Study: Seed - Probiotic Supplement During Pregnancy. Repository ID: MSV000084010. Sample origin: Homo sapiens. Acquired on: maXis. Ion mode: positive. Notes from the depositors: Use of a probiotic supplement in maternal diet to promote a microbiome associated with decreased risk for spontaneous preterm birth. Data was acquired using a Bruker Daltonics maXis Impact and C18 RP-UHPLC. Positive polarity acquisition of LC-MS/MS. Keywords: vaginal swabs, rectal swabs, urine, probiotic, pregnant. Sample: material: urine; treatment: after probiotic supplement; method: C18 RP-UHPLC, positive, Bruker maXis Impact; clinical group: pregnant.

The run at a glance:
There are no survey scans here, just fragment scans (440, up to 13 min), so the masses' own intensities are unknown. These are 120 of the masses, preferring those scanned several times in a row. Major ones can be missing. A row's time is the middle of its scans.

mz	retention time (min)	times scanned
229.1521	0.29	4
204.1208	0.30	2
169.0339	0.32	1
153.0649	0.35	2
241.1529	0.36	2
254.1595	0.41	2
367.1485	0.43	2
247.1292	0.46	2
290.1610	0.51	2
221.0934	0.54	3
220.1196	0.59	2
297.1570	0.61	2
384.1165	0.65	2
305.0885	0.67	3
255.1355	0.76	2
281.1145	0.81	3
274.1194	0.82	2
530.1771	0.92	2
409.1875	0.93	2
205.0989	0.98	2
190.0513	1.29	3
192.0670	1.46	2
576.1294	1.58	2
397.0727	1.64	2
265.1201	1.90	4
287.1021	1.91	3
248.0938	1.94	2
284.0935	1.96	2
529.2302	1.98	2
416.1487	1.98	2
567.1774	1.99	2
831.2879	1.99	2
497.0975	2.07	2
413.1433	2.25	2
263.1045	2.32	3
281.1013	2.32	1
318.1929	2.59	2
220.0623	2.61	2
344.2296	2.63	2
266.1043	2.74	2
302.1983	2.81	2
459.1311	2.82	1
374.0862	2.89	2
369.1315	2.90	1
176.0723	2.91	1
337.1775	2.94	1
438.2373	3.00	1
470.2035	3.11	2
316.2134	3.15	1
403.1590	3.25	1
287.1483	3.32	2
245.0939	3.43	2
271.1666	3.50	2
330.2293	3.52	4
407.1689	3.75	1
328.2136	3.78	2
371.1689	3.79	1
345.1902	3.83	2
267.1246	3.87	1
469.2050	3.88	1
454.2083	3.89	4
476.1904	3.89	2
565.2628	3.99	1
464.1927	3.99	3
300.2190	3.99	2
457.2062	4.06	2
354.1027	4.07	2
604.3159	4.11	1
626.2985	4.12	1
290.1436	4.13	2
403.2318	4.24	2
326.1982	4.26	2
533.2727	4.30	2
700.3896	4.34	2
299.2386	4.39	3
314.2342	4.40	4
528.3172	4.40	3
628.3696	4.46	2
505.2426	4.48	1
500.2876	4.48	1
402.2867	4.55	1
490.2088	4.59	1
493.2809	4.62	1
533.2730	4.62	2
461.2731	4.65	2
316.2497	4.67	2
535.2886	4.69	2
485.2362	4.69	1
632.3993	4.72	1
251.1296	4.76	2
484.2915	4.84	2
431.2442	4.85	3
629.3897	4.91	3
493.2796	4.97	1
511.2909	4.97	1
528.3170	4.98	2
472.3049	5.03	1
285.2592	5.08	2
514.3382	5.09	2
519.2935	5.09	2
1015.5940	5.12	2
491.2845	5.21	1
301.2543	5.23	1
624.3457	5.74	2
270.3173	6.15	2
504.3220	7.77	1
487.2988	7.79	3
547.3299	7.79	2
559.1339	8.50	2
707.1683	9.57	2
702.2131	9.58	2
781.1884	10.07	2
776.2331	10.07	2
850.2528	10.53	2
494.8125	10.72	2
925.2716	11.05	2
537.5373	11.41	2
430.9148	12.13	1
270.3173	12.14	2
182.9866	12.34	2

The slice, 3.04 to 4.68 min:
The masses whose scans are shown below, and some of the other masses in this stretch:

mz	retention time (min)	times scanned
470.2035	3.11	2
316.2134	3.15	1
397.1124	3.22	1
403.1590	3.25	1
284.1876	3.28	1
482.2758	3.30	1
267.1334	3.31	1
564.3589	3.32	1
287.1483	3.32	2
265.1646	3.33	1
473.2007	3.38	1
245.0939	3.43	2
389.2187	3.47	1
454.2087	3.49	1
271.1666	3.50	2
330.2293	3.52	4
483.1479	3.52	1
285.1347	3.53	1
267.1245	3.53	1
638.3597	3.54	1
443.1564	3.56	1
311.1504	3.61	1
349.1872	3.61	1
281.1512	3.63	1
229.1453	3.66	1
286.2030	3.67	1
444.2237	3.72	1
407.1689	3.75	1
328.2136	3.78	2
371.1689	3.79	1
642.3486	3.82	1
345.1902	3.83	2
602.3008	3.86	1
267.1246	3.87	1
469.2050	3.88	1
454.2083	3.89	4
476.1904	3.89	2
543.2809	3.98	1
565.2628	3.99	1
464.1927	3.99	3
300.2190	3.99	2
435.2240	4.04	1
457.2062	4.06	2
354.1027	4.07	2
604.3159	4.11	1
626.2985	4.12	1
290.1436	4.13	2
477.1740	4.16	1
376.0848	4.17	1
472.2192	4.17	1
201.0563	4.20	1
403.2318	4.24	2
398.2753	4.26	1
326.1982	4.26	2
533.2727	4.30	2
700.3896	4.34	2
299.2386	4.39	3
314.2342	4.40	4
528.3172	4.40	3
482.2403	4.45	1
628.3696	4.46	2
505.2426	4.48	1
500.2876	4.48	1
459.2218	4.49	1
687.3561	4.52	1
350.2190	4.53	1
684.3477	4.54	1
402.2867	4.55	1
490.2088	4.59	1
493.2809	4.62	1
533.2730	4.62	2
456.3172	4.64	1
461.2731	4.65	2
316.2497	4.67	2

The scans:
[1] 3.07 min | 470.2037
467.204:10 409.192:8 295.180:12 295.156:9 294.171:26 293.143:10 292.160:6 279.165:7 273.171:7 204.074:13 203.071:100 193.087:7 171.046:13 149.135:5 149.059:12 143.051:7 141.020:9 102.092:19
Ion formula probably C22H32NO10+. This scan alone may not settle the call. (p = 0.74).
Peak formulas, by exact mass:
- m/z 102.092 C5H12NO+
- m/z 141.020 C6H5O4+
- m/z 143.051 C10H7O+
- m/z 149.135 C11H17+
- m/z 171.046 C11H7O2+
- m/z 193.087 C11H13O3+
- m/z 203.071 C12H11O3+
- m/z 273.171 C14H25O5+
- m/z 294.171 C16H24NO4+
- m/z 295.156 C16H23O5+
- m/z 409.192 C21H29O8+ loss of CH3NO2

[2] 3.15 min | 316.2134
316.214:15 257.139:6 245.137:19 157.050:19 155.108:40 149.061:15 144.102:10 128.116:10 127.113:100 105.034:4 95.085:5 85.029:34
Tentatively the lipid CAR 9:1;O (C16H29NO5, [M+H]+). (p = 0.66).
Peak formulas, by exact mass:
- m/z 85.029 C4H5O2+
- m/z 95.085 C7H11+
- m/z 105.034 C7H5O+
- m/z 127.113 C8H15O+
- m/z 144.102 C7H14NO2+
- m/z 149.061 C9H9O2+
- m/z 155.108 C9H15O2+
- m/z 157.050 C7H9O4+
- m/z 257.139 C13H21O5+ loss of C3H9N
- m/z 316.214 C16H30NO5+ precursor

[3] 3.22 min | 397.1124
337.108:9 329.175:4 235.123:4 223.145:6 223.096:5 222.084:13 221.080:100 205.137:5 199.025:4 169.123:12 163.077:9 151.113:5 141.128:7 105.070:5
Likely formula C16H22O10 ([M+Na]+, ion C16H22NaO10+). This scan alone may not settle the call. (p = 0.80).
Peak formulas, by exact mass:
- m/z 141.128 C9H17O+
- m/z 151.113 C10H15O+
- m/z 163.077 C10H11O2+
- m/z 169.123 C10H17O2+
- m/z 221.080 C10H14NaO4+

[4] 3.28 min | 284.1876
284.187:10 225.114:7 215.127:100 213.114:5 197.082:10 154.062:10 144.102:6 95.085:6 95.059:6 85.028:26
Composition C15H26NO4+; not identified further. This scan alone may not settle the call.

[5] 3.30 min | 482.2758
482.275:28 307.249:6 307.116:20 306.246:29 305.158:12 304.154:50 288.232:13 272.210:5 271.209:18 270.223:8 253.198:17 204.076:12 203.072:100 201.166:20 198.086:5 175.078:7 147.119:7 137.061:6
Likely formula C25H39NO8 ([M+H]+, ion C25H40NO8+). (p = 0.87).
Peak formulas, by exact mass:
- m/z 137.061 C8H9O2+
- m/z 147.119 C11H15+
- m/z 175.078 C11H11O2+
- m/z 201.166 C15H21+
- m/z 203.072 C12H11O3+
- m/z 253.198 C19H25+
- m/z 270.223 C19H28N+
- m/z 271.209 C19H27O+
- m/z 288.232 C19H30NO+
- m/z 304.154 C17H22NO4+
- m/z 306.246 C19H32NO2+
- m/z 482.275 C25H40NO8+ precursor

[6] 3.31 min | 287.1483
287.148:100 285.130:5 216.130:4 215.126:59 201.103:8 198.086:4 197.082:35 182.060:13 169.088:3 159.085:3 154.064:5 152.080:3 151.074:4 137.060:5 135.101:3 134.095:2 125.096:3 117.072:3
Likely formula C12H24O6 ([M+Na]+, ion C12H24NaO6+). This scan alone may not settle the call. (p = 0.92).
Peak formulas, by exact mass:
- m/z 117.072 C9H9+
- m/z 135.101 C6H15O3+
- m/z 137.060 C8H9O2+
- m/z 151.074 C7H12NaO2+
- m/z 169.088 C9H13O3+
- m/z 215.126 C9H20NaO4+ loss of C3H4O2
- m/z 287.148 C12H24NaO6+ precursor
Structure candidates for C12H24O6 [M+Na]+, most likely first:
- 3-[2-[2-(2-propoxyethoxy)ethoxy]ethoxy]propanoic acid, CCCOCCOCCOCCOCCC(=O)O (0.24)
- CC(O)COC(C)COC(C)COC(C)C(=O)O (in silico) (0.05)
- other (0.71)

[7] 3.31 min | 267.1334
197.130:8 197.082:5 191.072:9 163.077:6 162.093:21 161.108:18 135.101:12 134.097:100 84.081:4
Likely formula C13H18N2O4 ([M+H]+, ion C13H19N2O4+). This scan alone may not settle the call. (p = 0.82).
Peak formulas, by exact mass:
- m/z 84.081 C5H10N+
- m/z 134.097 C9H12N+
- m/z 161.108 C10H13N2+
- m/z 162.093 C10H12NO+
- m/z 163.077 C10H11O2+
- m/z 191.072 C11H11O3+ loss of C2H8N2O
- m/z 197.082 C10H13O4+ loss of C3H6N2
- m/z 197.130 C10H17N2O2+ loss of C3H2O2
Structure candidates for C13H18N2O4 [M+H]+, most likely first:
- CC(=O)NC(CCCCn1cccc1C=O)C(=O)O (in silico) (0.16)
- other (0.84)

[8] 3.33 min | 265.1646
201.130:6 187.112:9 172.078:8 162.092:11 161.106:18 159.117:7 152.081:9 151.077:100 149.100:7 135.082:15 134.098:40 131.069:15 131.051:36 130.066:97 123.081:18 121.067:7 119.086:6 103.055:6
Appears at about the same time as scan 6, and the two masses fit one molecule, C12H24O6, as [M+Na]+ there and [M+H]+ here. So this ion is probably C12H25O6+.

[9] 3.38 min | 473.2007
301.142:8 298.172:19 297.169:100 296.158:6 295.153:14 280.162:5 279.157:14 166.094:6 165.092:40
Likely formula C20H34O11 ([M+Na]+, ion C20H34NaO11+). This scan alone may not settle the call. (p = 0.74).
Peak formulas, by exact mass:
- m/z 165.092 C10H13O2+
- m/z 279.157 C14H24NaO4+
- m/z 295.153 C14H24NaO5+
- m/z 297.169 C14H26NaO5+
- m/z 301.142 C18H21O4+

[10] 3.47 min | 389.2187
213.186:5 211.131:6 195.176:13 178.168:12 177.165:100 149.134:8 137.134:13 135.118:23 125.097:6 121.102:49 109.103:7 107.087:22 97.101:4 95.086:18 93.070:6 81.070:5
Likely formula C19H32O8 ([M+H]+, ion C19H33O8+). (p = 0.84).
Peak formulas, by exact mass:
- m/z 81.070 C6H9+
- m/z 93.070 C7H9+
- m/z 95.086 C7H11+
- m/z 97.101 C7H13+
- m/z 107.087 C8H11+
- m/z 109.103 C8H13+
- m/z 121.102 C9H13+
- m/z 125.097 C8H13O+
- m/z 135.118 C10H15+
- m/z 137.134 C10H17+
- m/z 149.134 C11H17+
- m/z 177.165 C13H21+
- m/z 195.176 C13H23O+
- m/z 213.186 C13H25O2+

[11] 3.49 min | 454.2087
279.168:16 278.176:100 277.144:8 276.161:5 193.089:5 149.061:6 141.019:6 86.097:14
Ion formula probably C22H32NO9+. (p = 0.53).
Peak formulas, by exact mass:
- m/z 86.097 C5H12N+
- m/z 141.019 C6H5O4+
- m/z 149.061 C9H9O2+
- m/z 193.089 C11H13O3+
- m/z 276.161 C16H22NO3+
- m/z 277.144 C16H21O4+
- m/z 278.176 C16H24NO3+

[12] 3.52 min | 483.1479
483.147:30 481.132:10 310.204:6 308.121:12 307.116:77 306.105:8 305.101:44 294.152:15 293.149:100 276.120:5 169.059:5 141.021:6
Losses from the precursor: C6H8O6 to 307.116. Tentative formulas, best first: C21H27N2O9S+ 0.13. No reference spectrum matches.

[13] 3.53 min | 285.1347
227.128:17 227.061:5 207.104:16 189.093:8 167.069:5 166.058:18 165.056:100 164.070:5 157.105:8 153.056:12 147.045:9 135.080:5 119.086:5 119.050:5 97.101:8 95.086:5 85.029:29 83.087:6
Likely formula C14H20O6 ([M+H]+, ion C14H21O6+). (p = 0.83).
Peak formulas, by exact mass:
- m/z 83.087 C6H11+
- m/z 85.029 C4H5O2+
- m/z 95.086 C7H11+
- m/z 97.101 C7H13+
- m/z 119.050 C8H7O+
- m/z 119.086 C9H11+
- m/z 135.080 C9H11O+
- m/z 147.045 C9H7O2+
- m/z 153.056 C8H9O3+
- m/z 165.056 C9H9O3+
- m/z 189.093 C12H13O2+
- m/z 207.104 C12H15O3+ loss of C2H6O3
- m/z 227.128 C12H19O4+ loss of C2H2O2

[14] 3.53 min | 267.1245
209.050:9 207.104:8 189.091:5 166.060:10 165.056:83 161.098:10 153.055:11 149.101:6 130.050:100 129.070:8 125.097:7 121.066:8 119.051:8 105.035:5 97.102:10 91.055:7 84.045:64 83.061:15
Composition C14H19O5+; not identified further. Another ion of the same compound would help confirm this. Some main peaks are unassigned, so the spectrum may be mixed.

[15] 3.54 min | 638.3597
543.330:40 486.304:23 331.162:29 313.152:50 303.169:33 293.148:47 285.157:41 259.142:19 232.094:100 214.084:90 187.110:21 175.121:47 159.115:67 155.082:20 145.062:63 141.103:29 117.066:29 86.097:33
Low-mass fragments fit 86.097 C5H12N+. Formula: undetermined. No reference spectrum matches.

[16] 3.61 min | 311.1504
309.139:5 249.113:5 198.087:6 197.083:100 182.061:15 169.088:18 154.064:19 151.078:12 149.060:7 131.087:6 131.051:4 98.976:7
Likely formula C16H22O6 ([M+H]+, ion C16H23O6+). (p = 0.75).
Peak formulas, by exact mass:
- m/z 131.051 C9H7O+
- m/z 131.087 C10H11+
- m/z 149.060 C9H9O2+
- m/z 151.078 C9H11O2+
- m/z 169.088 C9H13O3+
- m/z 197.083 C10H13O4+
- m/z 249.113 C14H17O4+ loss of C2H6O2
Structure candidates for C16H22O6 [M+H]+, most likely first:
- COC1=C(OC)C(=O)C(CCC(C)CCC(=O)O)=C(C)C1=O (0.23)
- COc1c(O)c(C)c2c(c1OC)OC(C)(CCC(=O)O)CC2 (0.14)
- other (0.63)

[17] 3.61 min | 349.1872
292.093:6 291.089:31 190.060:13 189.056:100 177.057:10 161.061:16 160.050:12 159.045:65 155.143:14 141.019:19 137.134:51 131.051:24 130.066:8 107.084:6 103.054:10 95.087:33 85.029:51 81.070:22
Likely formula C16H28O8 ([M+H]+, ion C16H29O8+). (p = 0.77).
Peak formulas, by exact mass:
- m/z 81.070 C6H9+
- m/z 85.029 C4H5O2+
- m/z 95.087 C7H11+
- m/z 103.054 C8H7+
- m/z 131.051 C9H7O+
- m/z 137.134 C10H17+
- m/z 141.019 C6H5O4+
- m/z 155.143 C10H19O+
- m/z 159.045 C10H7O2+
- m/z 161.061 C10H9O2+
- m/z 177.057 C10H9O3+
- m/z 189.056 C11H9O3+

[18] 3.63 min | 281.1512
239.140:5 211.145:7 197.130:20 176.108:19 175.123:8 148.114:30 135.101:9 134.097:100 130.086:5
Likely formula C14H20N2O4 ([M+H]+, ion C14H21N2O4+). (p = 0.83).
Peak formulas, by exact mass:
- m/z 130.086 C6H12NO2+
- m/z 134.097 C9H12N+
- m/z 148.114 C10H14N+
- m/z 175.123 C11H15N2+
- m/z 176.108 C11H14NO+
- m/z 197.130 C10H17N2O2+ loss of C4H4O2
- m/z 211.145 C11H19N2O2+ loss of C3H2O2
- m/z 239.140 C12H19N2O3+ loss of C2H2O
Structure candidates for C14H20N2O4 [M+H]+, most likely first:
- CC(=O)NC(CCCCn1c(C)ccc1C=O)C(=O)O (in silico) (0.17)
- other (0.83)

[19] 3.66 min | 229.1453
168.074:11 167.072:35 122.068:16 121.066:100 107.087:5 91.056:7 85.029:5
Likely formula C12H20O4 ([M+H]+, ion C12H21O4+). (p = 0.84).
Peak formulas, by exact mass:
- m/z 85.029 C4H5O2+
- m/z 91.056 C7H7+
- m/z 107.087 C8H11+
- m/z 121.066 C8H9O+
- m/z 167.072 C9H11O3+

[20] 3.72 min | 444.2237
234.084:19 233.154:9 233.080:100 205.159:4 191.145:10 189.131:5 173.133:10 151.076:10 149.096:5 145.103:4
Ion formula probably C21H34NO9+. This scan alone may not settle the call.

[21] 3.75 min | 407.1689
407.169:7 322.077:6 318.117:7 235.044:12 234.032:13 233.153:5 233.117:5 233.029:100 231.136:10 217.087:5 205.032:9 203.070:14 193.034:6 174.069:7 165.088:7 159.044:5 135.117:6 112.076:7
Tentative formulas, best first: C16H27N2O10+ 0.18. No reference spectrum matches.

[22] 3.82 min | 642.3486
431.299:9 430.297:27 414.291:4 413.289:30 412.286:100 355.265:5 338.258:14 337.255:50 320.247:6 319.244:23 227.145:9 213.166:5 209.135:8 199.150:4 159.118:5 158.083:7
[M+H]+ of C32H51NO12; a weak lead is CC(CCC(=O)NCC(=O)O)C1CCC2C3C(O)CC4CC(OC5OC(C(=O)O)C(O)C(O)C5O)CCC4(C)C3CC(O)C12C or something close to it. (p = 0.52). Likely class: Steroids and steroid derivatives.
Peak formulas, by exact mass:
- m/z 158.083 C7H12NO3+
- m/z 159.118 C12H15+
- m/z 199.150 C15H19+
- m/z 209.135 C16H17+
- m/z 213.166 C16H21+
- m/z 227.145 C16H19O+
- m/z 319.244 C24H31+
- m/z 337.255 C24H33O+
- m/z 355.265 C24H35O2+
- m/z 412.286 C26H38NO3+
- m/z 430.297 C26H40NO4+
Structure candidates for C32H51NO12 [M+H]+, most likely first:
- CC(CCC(=O)NCC(=O)O)C1CCC2C3C(O)CC4CC(OC5OC(C(=O)O)C(O)C(O)C5O)CCC4(C)C3CC(O)C12C (0.41)
- CC(CCC(=O)NCC(=O)O)C1CCC2C3C(O)CC4CC(O)CCC4(C)C3CC(OC3OC(C(=O)O)C(O)C(O)C3O)C12C (in silico) (0.04)
- CC(CCC(=O)NCC(=O)O)C1CCC2C3CCC4CC(OC5OC(C(=O)O)C(O)C(O)C5O)CC(O)C4(C)C3CC(O)C12C (0.04)
- other (0.51)

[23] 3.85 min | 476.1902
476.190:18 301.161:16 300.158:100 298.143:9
Likely formula C22H31NO9 ([M+Na]+, ion C22H31NNaO9+). Another ion of the same compound would help confirm this. (p = 0.84).
Peak formulas, by exact mass:
- m/z 298.143 C16H21NNaO3+
- m/z 300.158 C16H23NNaO3+
- m/z 476.190 C22H31NNaO9+ precursor

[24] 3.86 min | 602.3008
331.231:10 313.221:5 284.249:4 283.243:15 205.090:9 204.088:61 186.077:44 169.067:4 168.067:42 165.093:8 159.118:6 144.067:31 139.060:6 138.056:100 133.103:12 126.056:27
Ion formula probably C29H48NO10S+. (p = 0.61).
Peak formulas, by exact mass:
- m/z 126.056 C6H8NO2+
- m/z 133.103 C10H13+
- m/z 138.056 C7H8NO2+
- m/z 144.067 C6H10NO3+
- m/z 159.118 C12H15+
- m/z 165.093 C10H13O2+
- m/z 168.067 C8H10NO3+
- m/z 169.067 C12H9O+
- m/z 186.077 C8H12NO4+
- m/z 204.088 C8H14NO5+
- m/z 283.243 C21H31+

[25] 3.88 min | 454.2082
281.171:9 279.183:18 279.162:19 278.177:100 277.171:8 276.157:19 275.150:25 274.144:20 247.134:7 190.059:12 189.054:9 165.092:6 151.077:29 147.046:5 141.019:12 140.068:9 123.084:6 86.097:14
Appears at about the same time as scan 23, and together they fit one molecule, C22H31NO9, as [M+Na]+ there and [M+H]+ here. So this ion is probably C22H32NO9+.
Peak formulas, by exact mass:
- m/z 86.097 C5H12N+
- m/z 141.019 C6H5O4+
- m/z 147.046 C9H7O2+
- m/z 151.077 C9H11O2+
- m/z 165.092 C10H13O2+
- m/z 247.134 C15H19O3+
- m/z 274.144 C16H20NO3+
- m/z 275.150 C13H23O6+
- m/z 278.177 C16H24NO3+
- m/z 279.162 C16H23O4+
Structure candidates for C22H31NO9 [M+H]+, most likely first:
- O=C(O)C1OC(Oc2cc(CCCCC(=O)N3CCCCC3)ccc2O)C(O)C(O)C1O (in silico) (0.07)
- O=C(O)C1OC(Oc2ccc(CCCCC(=O)N3CCCCC3)cc2O)C(O)C(O)C1O (in silico) (0.06)
- other (0.87)

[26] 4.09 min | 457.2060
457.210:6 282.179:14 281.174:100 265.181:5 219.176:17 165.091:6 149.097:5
Likely formula C20H34O10 ([M+Na]+, ion C20H34NaO10+). Another ion of the same compound would help confirm this. (p = 0.84).
Peak formulas, by exact mass:
- m/z 149.097 C10H13O+
- m/z 219.176 C15H23O+
- m/z 281.174 C14H26NaO4+
- m/z 457.210 C20H34NaO10+ precursor

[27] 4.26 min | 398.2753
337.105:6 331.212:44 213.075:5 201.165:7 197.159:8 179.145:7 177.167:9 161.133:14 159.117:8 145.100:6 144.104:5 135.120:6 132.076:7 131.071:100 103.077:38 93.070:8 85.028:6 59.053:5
Likely formula C18H36O8 ([M+NH4]+, ion C18H40NO8+). Another ion of the same compound would help confirm this. (p = 0.78).
Peak formulas, by exact mass:
- m/z 85.028 C4H5O2+
- m/z 93.070 C7H9+
- m/z 103.077 C5H11O2+
- m/z 131.071 C6H11O3+
- m/z 159.117 C12H15+
- m/z 161.133 C12H17+
- m/z 177.167 C13H21+
- m/z 179.145 C12H19O+
- m/z 201.165 C15H21+
- m/z 331.212 C17H31O6+

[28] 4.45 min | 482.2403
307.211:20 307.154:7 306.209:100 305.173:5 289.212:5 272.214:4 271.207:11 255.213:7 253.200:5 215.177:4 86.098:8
Ion formula probably C24H36NO9+. Another ion of the same compound would help confirm this. (p = 0.56).
Peak formulas, by exact mass:
- m/z 86.098 C5H12N+
- m/z 255.213 C19H27+
- m/z 271.207 C19H27O+
- m/z 306.209 C18H28NO3+
- m/z 307.154 C17H23O5+

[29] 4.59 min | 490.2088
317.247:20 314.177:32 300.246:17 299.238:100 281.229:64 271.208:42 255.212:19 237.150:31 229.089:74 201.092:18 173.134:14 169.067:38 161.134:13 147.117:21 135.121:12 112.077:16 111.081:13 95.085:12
Losses from the precursor: C6H8O6 to 314.177. Low-mass fragments fit 161.134 C12H17+. Tentative formulas, best first: C25H32NO9+ 0.23. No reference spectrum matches.

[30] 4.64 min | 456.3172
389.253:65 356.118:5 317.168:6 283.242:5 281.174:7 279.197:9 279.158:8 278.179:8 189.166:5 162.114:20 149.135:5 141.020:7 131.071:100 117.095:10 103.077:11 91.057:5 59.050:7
Likely formula C21H42O9 ([M+NH4]+, ion C21H46NO9+). (p = 0.73).
Peak formulas, by exact mass:
- m/z 59.050 C3H7O+
- m/z 103.077 C5H11O2+
- m/z 131.071 C6H11O3+
- m/z 141.020 C6H5O4+
- m/z 162.114 C7H16NO3+
- m/z 189.166 C14H21+
- m/z 389.253 C20H37O7+

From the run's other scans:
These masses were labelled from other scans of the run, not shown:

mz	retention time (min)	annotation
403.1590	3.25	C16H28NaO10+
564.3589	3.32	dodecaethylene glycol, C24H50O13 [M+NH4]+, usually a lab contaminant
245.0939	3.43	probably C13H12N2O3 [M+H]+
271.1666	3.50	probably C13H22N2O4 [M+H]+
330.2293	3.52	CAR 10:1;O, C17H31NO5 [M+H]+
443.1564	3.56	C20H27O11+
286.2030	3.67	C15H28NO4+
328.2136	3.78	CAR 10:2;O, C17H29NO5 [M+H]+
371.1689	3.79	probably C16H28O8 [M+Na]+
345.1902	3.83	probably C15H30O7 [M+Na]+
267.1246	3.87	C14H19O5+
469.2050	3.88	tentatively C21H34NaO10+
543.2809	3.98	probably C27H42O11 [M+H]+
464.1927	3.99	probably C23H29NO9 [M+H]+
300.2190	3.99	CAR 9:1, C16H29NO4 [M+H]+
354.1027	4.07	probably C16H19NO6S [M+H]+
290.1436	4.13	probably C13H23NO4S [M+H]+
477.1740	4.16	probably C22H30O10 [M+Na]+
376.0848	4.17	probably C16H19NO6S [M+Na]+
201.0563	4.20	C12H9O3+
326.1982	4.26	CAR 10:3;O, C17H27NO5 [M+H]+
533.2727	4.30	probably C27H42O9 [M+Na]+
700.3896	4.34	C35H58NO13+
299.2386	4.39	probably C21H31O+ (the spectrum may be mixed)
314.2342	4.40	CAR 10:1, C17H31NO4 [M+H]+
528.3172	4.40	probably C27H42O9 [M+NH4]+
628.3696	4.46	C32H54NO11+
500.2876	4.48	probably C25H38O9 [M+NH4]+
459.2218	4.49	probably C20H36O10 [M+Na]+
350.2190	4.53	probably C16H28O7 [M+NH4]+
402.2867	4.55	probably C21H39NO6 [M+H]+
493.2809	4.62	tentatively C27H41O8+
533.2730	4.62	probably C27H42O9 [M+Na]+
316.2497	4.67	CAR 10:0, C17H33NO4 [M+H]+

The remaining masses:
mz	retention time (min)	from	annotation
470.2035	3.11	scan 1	tentatively C22H32NO10+
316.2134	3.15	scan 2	tentatively CAR 9:1;O, C16H29NO5 [M+H]+
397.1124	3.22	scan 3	probably C16H22O10 [M+Na]+
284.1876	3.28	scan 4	probably C15H26NO4+
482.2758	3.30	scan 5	probably C25H39NO8 [M+H]+
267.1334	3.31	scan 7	probably C13H18N2O4 [M+H]+
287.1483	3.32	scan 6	probably C12H24O6 [M+Na]+
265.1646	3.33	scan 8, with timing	probably [M+H]+ of the molecule that gives 287.1483 (C12H24O6)
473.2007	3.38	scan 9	probably C20H34O11 [M+Na]+
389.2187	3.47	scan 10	probably C19H32O8 [M+H]+
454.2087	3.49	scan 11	tentatively C22H32NO9+
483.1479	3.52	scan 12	not assigned
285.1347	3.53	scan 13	probably C14H20O6 [M+H]+
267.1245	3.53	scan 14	probably C14H19O5+ (the spectrum may be mixed)
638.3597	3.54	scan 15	not assigned
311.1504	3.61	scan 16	probably C16H22O6 [M+H]+
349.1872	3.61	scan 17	probably C16H28O8 [M+H]+
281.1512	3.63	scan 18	probably C14H20N2O4 [M+H]+
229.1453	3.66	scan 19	probably C12H20O4 [M+H]+
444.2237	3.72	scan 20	tentatively C21H34NO9+
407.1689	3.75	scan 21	not assigned
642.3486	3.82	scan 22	tentatively CC(CCC(=O)NCC(=O)O)C1CCC2C3C(O)CC4CC(OC5OC(C(=O)O)C(O)C(O)C5O)CCC4(C)C3CC(O)C12C or an isomer, C32H51NO12 [M+H]+
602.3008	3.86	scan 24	tentatively C29H48NO10S+
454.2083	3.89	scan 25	probably C22H31NO9 [M+H]+
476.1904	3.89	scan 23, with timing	probably [M+Na]+ of the molecule that gives 454.2083 (C22H31NO9)
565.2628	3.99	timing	probably [M+Na]+ of the molecule that gives 543.2809 (C27H42O11)
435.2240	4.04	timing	probably [M+H]+ of the molecule that gives 457.2062 (C20H34O10)
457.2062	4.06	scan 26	probably C20H34O10 [M+Na]+
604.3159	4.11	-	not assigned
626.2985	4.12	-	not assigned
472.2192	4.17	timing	probably [M+NH4]+ of the molecule that gives 477.1740 (C22H30O10)
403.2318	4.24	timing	probably [M+Na]+ of the molecule that gives 398.2753 (C18H36O8)
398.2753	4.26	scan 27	probably C18H36O8 [M+NH4]+
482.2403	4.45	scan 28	tentatively C24H36NO9+
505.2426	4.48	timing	probably [M+Na]+ of the molecule that gives 500.2876 (C25H38O9)
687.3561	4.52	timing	probably [2M+Na]+ of the molecule that gives 350.2190 (C16H28O7)
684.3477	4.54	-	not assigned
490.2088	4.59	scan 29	not assigned
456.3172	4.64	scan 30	probably C21H42O9 [M+NH4]+
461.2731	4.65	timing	probably [M+Na]+ of the molecule that gives 456.3172 (C21H42O9)

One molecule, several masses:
- At 3.32 min, 2 masses probably come from one molecule, C12H24O6: 287.1483 [M+Na]+ and 265.1646 [M+H]+.
- At 3.89 min, 2 masses probably come from one molecule, C22H31NO9: 454.2083 [M+H]+ and 476.1904 [M+Na]+.
- At 3.98 min, 2 masses probably come from one molecule, C27H42O11: 543.2809 [M+H]+ and 565.2628 [M+Na]+.
- At 4.06 min, 2 masses probably come from one molecule, C20H34O10: 457.2062 [M+Na]+ and 435.2240 [M+H]+.
- At 4.16 min, 2 masses probably come from one molecule, C22H30O10: 477.1740 [M+Na]+ and 472.2192 [M+NH4]+.
- At 4.26 min, 2 masses probably come from one molecule, C18H36O8: 398.2753 [M+NH4]+ and 403.2318 [M+Na]+.
- At 4.48 min, 2 masses probably come from one molecule, C25H38O9: 500.2876 [M+NH4]+ and 505.2426 [M+Na]+.
- At 4.53 min, 2 masses probably come from one molecule, C16H28O7: 350.2190 [M+NH4]+ and 687.3561 [2M+Na]+.
- At 4.64 min, 2 masses probably come from one molecule, C21H42O9: 456.3172 [M+NH4]+ and 461.2731 [M+Na]+.